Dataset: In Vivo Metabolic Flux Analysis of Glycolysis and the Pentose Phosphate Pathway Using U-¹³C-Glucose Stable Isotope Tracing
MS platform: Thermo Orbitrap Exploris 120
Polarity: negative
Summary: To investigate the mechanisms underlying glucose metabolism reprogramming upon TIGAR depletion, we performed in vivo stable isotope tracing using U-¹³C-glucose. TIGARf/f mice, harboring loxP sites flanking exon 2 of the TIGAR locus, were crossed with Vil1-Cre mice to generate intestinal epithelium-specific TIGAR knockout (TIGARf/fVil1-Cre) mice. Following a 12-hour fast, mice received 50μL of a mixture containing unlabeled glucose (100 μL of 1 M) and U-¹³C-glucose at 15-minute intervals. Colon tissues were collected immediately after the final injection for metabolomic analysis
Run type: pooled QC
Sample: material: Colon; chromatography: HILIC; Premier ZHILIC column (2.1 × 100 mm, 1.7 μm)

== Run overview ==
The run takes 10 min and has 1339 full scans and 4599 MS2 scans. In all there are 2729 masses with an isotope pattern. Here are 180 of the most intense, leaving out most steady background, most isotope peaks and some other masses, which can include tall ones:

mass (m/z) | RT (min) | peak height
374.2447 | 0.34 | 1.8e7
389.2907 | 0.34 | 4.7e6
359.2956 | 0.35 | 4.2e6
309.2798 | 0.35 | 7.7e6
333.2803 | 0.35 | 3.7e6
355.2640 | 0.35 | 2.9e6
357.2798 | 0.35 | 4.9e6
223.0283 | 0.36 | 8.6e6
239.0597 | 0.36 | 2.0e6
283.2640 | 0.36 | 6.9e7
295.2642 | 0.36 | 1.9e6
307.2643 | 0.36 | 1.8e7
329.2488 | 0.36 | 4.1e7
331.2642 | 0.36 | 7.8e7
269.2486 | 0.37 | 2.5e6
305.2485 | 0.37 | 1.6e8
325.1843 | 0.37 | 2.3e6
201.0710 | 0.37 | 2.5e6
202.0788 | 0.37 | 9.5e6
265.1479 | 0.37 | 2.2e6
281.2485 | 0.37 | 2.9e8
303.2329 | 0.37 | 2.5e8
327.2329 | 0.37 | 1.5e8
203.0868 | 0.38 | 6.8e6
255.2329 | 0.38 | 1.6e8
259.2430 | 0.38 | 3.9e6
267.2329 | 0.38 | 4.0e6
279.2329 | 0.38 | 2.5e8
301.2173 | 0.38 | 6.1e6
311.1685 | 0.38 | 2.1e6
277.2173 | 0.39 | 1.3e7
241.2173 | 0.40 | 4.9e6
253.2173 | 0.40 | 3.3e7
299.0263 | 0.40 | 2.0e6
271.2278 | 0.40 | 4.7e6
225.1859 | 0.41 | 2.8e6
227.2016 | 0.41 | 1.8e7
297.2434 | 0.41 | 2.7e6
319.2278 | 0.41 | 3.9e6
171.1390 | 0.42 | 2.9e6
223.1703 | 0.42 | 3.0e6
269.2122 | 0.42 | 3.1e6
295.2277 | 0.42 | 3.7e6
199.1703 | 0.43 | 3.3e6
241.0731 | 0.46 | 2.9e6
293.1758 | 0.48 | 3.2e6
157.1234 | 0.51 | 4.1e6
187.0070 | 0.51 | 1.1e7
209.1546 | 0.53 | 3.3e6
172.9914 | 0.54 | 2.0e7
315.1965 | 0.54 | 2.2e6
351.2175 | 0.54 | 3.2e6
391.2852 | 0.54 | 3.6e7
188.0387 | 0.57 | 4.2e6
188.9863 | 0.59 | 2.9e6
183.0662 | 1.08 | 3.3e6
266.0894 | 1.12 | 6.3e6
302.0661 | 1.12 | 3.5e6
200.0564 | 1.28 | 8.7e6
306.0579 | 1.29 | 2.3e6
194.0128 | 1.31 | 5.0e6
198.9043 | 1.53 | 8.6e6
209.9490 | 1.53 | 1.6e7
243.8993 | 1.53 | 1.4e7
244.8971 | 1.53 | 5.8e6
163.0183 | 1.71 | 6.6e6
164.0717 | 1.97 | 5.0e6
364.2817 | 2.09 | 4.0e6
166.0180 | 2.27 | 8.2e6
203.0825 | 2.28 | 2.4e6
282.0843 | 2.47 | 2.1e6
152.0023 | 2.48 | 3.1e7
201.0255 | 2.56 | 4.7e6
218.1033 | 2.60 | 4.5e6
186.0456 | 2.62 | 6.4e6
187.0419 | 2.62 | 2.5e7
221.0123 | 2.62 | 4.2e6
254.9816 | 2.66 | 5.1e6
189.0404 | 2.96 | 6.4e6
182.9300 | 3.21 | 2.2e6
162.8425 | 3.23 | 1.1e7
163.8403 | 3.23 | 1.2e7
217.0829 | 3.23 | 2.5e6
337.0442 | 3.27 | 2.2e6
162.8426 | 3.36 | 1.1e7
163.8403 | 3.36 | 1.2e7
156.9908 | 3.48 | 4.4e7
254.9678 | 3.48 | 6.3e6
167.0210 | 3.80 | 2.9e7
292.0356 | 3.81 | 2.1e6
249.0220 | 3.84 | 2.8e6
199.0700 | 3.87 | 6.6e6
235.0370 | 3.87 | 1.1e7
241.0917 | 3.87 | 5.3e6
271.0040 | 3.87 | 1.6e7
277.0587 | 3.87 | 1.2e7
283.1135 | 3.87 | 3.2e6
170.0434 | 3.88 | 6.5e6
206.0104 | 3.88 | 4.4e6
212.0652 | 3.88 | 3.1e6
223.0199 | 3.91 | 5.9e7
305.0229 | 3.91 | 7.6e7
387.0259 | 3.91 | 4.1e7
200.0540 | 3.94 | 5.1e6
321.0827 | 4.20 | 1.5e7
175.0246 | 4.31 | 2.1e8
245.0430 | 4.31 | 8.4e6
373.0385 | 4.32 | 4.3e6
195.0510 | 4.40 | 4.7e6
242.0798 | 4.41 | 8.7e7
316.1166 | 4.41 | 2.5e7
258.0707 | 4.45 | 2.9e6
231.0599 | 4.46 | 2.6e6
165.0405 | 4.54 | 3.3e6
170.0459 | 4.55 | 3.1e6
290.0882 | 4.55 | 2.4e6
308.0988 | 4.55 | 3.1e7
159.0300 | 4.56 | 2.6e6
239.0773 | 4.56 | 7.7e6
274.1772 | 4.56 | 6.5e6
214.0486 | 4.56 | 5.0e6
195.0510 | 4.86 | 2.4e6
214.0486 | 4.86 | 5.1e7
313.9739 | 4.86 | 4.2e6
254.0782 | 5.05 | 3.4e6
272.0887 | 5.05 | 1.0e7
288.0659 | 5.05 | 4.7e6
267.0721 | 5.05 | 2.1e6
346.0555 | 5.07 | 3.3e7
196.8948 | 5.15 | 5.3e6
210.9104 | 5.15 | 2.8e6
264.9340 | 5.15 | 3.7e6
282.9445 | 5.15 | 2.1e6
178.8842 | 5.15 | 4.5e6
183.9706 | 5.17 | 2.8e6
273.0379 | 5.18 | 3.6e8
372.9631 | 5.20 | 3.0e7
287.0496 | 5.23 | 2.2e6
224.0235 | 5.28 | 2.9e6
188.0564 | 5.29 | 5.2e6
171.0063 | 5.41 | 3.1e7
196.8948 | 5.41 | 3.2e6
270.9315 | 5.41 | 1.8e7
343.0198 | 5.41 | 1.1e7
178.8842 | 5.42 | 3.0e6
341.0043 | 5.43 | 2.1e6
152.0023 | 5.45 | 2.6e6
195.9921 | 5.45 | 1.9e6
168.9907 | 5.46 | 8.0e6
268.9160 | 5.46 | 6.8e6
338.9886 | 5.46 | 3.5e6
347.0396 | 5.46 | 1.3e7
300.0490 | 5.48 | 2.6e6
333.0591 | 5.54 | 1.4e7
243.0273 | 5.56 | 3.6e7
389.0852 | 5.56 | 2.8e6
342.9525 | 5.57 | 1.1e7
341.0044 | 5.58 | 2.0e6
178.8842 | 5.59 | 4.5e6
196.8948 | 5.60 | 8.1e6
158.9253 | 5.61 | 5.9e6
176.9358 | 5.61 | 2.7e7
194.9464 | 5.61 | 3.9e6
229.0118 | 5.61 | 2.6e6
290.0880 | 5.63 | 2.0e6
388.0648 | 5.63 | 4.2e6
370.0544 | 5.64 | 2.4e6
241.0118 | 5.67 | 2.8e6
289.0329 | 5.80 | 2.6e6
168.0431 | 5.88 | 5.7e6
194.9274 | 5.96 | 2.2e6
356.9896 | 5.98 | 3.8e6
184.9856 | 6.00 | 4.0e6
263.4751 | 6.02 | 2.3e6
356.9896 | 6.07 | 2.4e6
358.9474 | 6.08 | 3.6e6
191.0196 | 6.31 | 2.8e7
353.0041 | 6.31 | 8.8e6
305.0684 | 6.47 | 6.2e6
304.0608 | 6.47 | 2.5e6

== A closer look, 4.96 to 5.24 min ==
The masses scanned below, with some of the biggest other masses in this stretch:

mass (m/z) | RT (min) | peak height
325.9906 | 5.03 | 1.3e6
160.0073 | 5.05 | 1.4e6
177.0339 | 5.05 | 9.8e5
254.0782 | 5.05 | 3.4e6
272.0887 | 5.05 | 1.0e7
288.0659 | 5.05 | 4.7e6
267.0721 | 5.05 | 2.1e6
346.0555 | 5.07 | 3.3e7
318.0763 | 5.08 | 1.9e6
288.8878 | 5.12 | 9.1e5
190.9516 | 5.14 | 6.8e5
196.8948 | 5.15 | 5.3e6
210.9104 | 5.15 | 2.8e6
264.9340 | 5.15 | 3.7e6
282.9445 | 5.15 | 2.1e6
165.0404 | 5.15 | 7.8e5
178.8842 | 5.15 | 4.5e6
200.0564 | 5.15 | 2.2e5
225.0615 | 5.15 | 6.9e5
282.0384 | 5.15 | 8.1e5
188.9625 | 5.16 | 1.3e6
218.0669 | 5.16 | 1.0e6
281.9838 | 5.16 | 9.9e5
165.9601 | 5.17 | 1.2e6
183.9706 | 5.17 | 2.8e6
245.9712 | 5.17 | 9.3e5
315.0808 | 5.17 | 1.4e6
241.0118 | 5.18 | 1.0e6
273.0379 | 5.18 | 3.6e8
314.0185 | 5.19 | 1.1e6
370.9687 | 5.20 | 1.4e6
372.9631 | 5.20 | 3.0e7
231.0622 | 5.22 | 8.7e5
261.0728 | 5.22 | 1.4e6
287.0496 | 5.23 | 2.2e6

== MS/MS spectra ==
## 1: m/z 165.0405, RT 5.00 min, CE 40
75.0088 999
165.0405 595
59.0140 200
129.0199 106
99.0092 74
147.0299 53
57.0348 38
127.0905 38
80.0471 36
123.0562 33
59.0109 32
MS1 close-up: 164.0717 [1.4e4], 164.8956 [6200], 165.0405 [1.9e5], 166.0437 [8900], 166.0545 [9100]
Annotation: Likely Xylonic acid, O=C(O)C(O)C(O)C(O)CO (C5H10O6, [M-H]-). Class: Organooxygen compounds.
Structure candidates for C5H10O6 [M-H]-, most likely first:
  Xylonic acid, O=C(O)C(O)C(O)C(O)CO (0.75)
  other (0.25)
Peaks:
  m/z 59.0140 C2H3O2- acetate or sugar cross-ring ion
  m/z 75.0088 C2H3O3- (loss of C3H6O3)
  m/z 99.0092 C4H3O3-
  m/z 129.0199 C5H5O4- (loss of 2 H2O)
  m/z 147.0299 C5H7O5- (loss of H2O)
  m/z 165.0405 C5H9O6- (precursor)

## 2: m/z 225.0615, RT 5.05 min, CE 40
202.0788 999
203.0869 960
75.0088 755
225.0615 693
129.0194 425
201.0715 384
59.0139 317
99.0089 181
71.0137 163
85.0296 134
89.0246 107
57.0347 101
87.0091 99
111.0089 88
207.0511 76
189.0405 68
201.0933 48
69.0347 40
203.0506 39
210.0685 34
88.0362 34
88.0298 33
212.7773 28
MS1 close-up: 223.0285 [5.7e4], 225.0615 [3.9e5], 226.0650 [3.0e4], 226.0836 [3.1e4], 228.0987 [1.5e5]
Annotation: Composition C7H13O8-; not identified further.

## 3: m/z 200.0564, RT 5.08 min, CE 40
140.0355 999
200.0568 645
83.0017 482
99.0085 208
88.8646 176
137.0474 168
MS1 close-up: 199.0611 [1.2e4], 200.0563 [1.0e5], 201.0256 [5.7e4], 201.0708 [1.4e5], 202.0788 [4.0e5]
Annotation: Tentative composition C8H10NO5-.
Peaks:
  m/z 83.0017 C3HNO2-•
  m/z 99.0085 C4H3O3- (loss of C4H7NO2)
  m/z 137.0474 C7H7NO2-•
  m/z 140.0355 C6H6NO3- (loss of C2H4O2)
  m/z 200.0568 C8H10NO5- (precursor)

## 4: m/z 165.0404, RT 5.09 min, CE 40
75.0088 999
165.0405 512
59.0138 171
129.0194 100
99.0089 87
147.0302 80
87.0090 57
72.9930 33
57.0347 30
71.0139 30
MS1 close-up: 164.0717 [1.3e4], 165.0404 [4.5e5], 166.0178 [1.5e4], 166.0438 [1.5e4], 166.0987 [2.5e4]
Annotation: Likely Xylonic acid, O=C(O)C(O)C(O)C(O)CO (C5H10O6, [M-H]-).
Structure candidates for C5H10O6 [M-H]-, most likely first:
  Xylonic acid, O=C(O)C(O)C(O)C(O)CO (0.78)
  other (0.22)
Peaks:
  m/z 59.0138 C2H3O2- acetate or sugar cross-ring ion
  m/z 75.0088 C2H3O3- (loss of C3H6O3)
  m/z 87.0090 C3H3O3- (loss of C2H6O3)
  m/z 99.0089 C4H3O3-
  m/z 129.0194 C5H5O4- (loss of 2 H2O)
  m/z 147.0302 C5H7O5- (loss of H2O)
  m/z 165.0405 C5H9O6- (precursor)

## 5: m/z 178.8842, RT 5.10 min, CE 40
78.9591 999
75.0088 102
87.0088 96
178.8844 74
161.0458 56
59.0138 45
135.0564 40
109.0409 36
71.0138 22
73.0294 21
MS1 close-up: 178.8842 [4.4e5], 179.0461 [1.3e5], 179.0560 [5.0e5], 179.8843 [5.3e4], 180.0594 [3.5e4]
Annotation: Unknown. The spectrum may be mixed.

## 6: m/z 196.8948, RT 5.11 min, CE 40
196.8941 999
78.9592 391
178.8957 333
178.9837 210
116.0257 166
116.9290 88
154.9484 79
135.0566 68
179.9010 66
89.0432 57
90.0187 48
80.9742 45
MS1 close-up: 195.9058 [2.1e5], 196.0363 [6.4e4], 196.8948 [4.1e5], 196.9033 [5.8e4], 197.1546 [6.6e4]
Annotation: Reads as inorganic or metal-containing ion.

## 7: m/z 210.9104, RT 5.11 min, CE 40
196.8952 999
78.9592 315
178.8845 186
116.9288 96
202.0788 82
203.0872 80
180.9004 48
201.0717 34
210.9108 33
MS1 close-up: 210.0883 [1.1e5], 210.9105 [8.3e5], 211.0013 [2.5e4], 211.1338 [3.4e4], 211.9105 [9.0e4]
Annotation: Reads as inorganic or metal-containing ion.

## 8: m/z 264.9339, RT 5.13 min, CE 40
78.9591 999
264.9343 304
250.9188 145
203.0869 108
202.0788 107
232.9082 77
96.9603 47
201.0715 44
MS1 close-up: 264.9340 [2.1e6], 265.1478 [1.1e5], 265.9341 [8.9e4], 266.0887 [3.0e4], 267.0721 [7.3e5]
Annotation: Reads as inorganic or metal-containing ion.

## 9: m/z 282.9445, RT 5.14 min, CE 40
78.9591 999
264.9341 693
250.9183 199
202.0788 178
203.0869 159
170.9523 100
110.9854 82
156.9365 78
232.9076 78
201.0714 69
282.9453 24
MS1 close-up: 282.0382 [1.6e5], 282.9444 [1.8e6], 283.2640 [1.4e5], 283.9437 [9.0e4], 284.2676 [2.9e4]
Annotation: Reads as inorganic or metal-containing ion.

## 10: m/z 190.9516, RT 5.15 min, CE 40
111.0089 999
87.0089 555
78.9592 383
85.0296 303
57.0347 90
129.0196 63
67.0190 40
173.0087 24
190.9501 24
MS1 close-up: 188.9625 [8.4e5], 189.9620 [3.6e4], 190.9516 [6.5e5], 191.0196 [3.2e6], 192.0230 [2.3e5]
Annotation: Unknown. The spectrum may be mixed.

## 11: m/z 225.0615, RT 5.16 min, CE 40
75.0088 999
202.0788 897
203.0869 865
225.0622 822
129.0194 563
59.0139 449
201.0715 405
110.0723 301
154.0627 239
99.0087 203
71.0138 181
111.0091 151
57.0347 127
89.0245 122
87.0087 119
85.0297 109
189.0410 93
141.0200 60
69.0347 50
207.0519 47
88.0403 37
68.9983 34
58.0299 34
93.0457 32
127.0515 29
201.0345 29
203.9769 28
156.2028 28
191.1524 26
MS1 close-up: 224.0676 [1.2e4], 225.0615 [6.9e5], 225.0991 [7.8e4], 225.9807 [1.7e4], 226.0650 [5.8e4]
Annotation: Composition C7H13O8-; not identified further. Class: Organooxygen compounds.
Peaks:
  m/z 57.0347 C3H5O- (loss of C4H8O7)
  m/z 59.0139 C2H3O2- (loss of C5H10O6)
  m/z 69.0347 C4H5O- (loss of C3H8O7)
  m/z 71.0138 C3H3O2- (loss of C4H10O6)
  m/z 75.0088 C2H3O3- (loss of C5H10O5)
  m/z 85.0297 C4H5O2- (loss of C3H8O6)
  m/z 87.0087 C3H3O3- (loss of C4H10O5)
  m/z 89.0245 C3H5O3- (loss of C4H8O5)
  m/z 99.0087 C4H3O3-
  m/z 111.0091 C5H3O3-
  m/z 129.0194 C5H5O4-
  m/z 141.0200 C6H5O4-
  m/z 189.0410 C7H9O6- (loss of 2 H2O)
  m/z 207.0519 C7H11O7- (loss of H2O)
  m/z 225.0622 C7H13O8- (precursor)

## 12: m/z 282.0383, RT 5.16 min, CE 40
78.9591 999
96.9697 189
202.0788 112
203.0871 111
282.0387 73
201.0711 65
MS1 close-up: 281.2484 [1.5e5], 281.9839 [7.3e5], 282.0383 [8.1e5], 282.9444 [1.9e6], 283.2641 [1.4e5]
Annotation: Tentative composition C8H13NO8P-.
Peaks:
  m/z 78.9591 O3P-
  m/z 96.9697 H2O4P- (loss of C8H11NO4)
  m/z 282.0387 C8H13NO8P- (precursor)

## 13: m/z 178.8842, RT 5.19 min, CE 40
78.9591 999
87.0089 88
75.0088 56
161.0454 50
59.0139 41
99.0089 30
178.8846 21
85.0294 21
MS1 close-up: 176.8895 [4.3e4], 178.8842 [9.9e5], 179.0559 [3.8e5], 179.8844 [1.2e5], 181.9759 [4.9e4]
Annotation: No annotation.

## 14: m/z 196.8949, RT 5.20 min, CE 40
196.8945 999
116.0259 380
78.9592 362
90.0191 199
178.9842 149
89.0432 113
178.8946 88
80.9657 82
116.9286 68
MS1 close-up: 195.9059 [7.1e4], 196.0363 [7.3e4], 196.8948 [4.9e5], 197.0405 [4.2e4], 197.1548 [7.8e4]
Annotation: Reads as inorganic or metal-containing ion.

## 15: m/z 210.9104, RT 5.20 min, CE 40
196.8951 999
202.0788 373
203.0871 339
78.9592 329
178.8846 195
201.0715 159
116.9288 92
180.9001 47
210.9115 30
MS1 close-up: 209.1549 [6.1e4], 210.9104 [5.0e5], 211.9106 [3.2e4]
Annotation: Reads as inorganic or metal-containing ion.

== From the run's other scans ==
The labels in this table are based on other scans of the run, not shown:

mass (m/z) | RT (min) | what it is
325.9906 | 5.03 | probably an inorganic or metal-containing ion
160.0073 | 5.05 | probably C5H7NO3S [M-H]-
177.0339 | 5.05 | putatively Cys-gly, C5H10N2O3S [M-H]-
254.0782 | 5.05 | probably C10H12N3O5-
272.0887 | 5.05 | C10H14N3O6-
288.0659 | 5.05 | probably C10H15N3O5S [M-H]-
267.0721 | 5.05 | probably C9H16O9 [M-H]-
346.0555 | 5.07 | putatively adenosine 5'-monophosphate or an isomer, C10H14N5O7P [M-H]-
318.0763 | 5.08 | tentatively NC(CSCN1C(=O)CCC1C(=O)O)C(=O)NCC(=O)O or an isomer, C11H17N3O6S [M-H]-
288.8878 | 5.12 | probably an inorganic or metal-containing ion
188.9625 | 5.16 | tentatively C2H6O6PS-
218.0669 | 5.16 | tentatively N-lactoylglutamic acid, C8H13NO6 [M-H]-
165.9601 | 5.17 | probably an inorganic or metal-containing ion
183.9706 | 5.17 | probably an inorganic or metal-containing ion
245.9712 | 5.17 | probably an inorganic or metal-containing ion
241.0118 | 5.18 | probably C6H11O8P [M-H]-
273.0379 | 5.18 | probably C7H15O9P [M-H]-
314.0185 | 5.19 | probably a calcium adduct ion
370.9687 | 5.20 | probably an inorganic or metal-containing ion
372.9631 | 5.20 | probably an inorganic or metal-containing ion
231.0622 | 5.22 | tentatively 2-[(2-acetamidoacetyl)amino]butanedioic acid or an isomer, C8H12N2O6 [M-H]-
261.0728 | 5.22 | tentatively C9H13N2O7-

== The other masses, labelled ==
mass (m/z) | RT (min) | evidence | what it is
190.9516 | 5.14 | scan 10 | unassigned
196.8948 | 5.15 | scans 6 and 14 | probably an inorganic or metal-containing ion
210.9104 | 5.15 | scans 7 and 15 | probably an inorganic or metal-containing ion
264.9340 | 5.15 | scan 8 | probably an inorganic or metal-containing ion
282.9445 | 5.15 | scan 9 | probably an inorganic or metal-containing ion
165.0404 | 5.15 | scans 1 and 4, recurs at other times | likely Xylonic acid, C5H10O6 [M-H]- (perhaps background, or a peak's tail)
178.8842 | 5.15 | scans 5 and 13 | unassigned
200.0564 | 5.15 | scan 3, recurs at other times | tentatively C8H10NO5- (perhaps background, or a peak's tail)
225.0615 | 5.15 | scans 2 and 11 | probably C7H13O8-
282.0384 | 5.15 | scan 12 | tentatively C8H13NO8P-
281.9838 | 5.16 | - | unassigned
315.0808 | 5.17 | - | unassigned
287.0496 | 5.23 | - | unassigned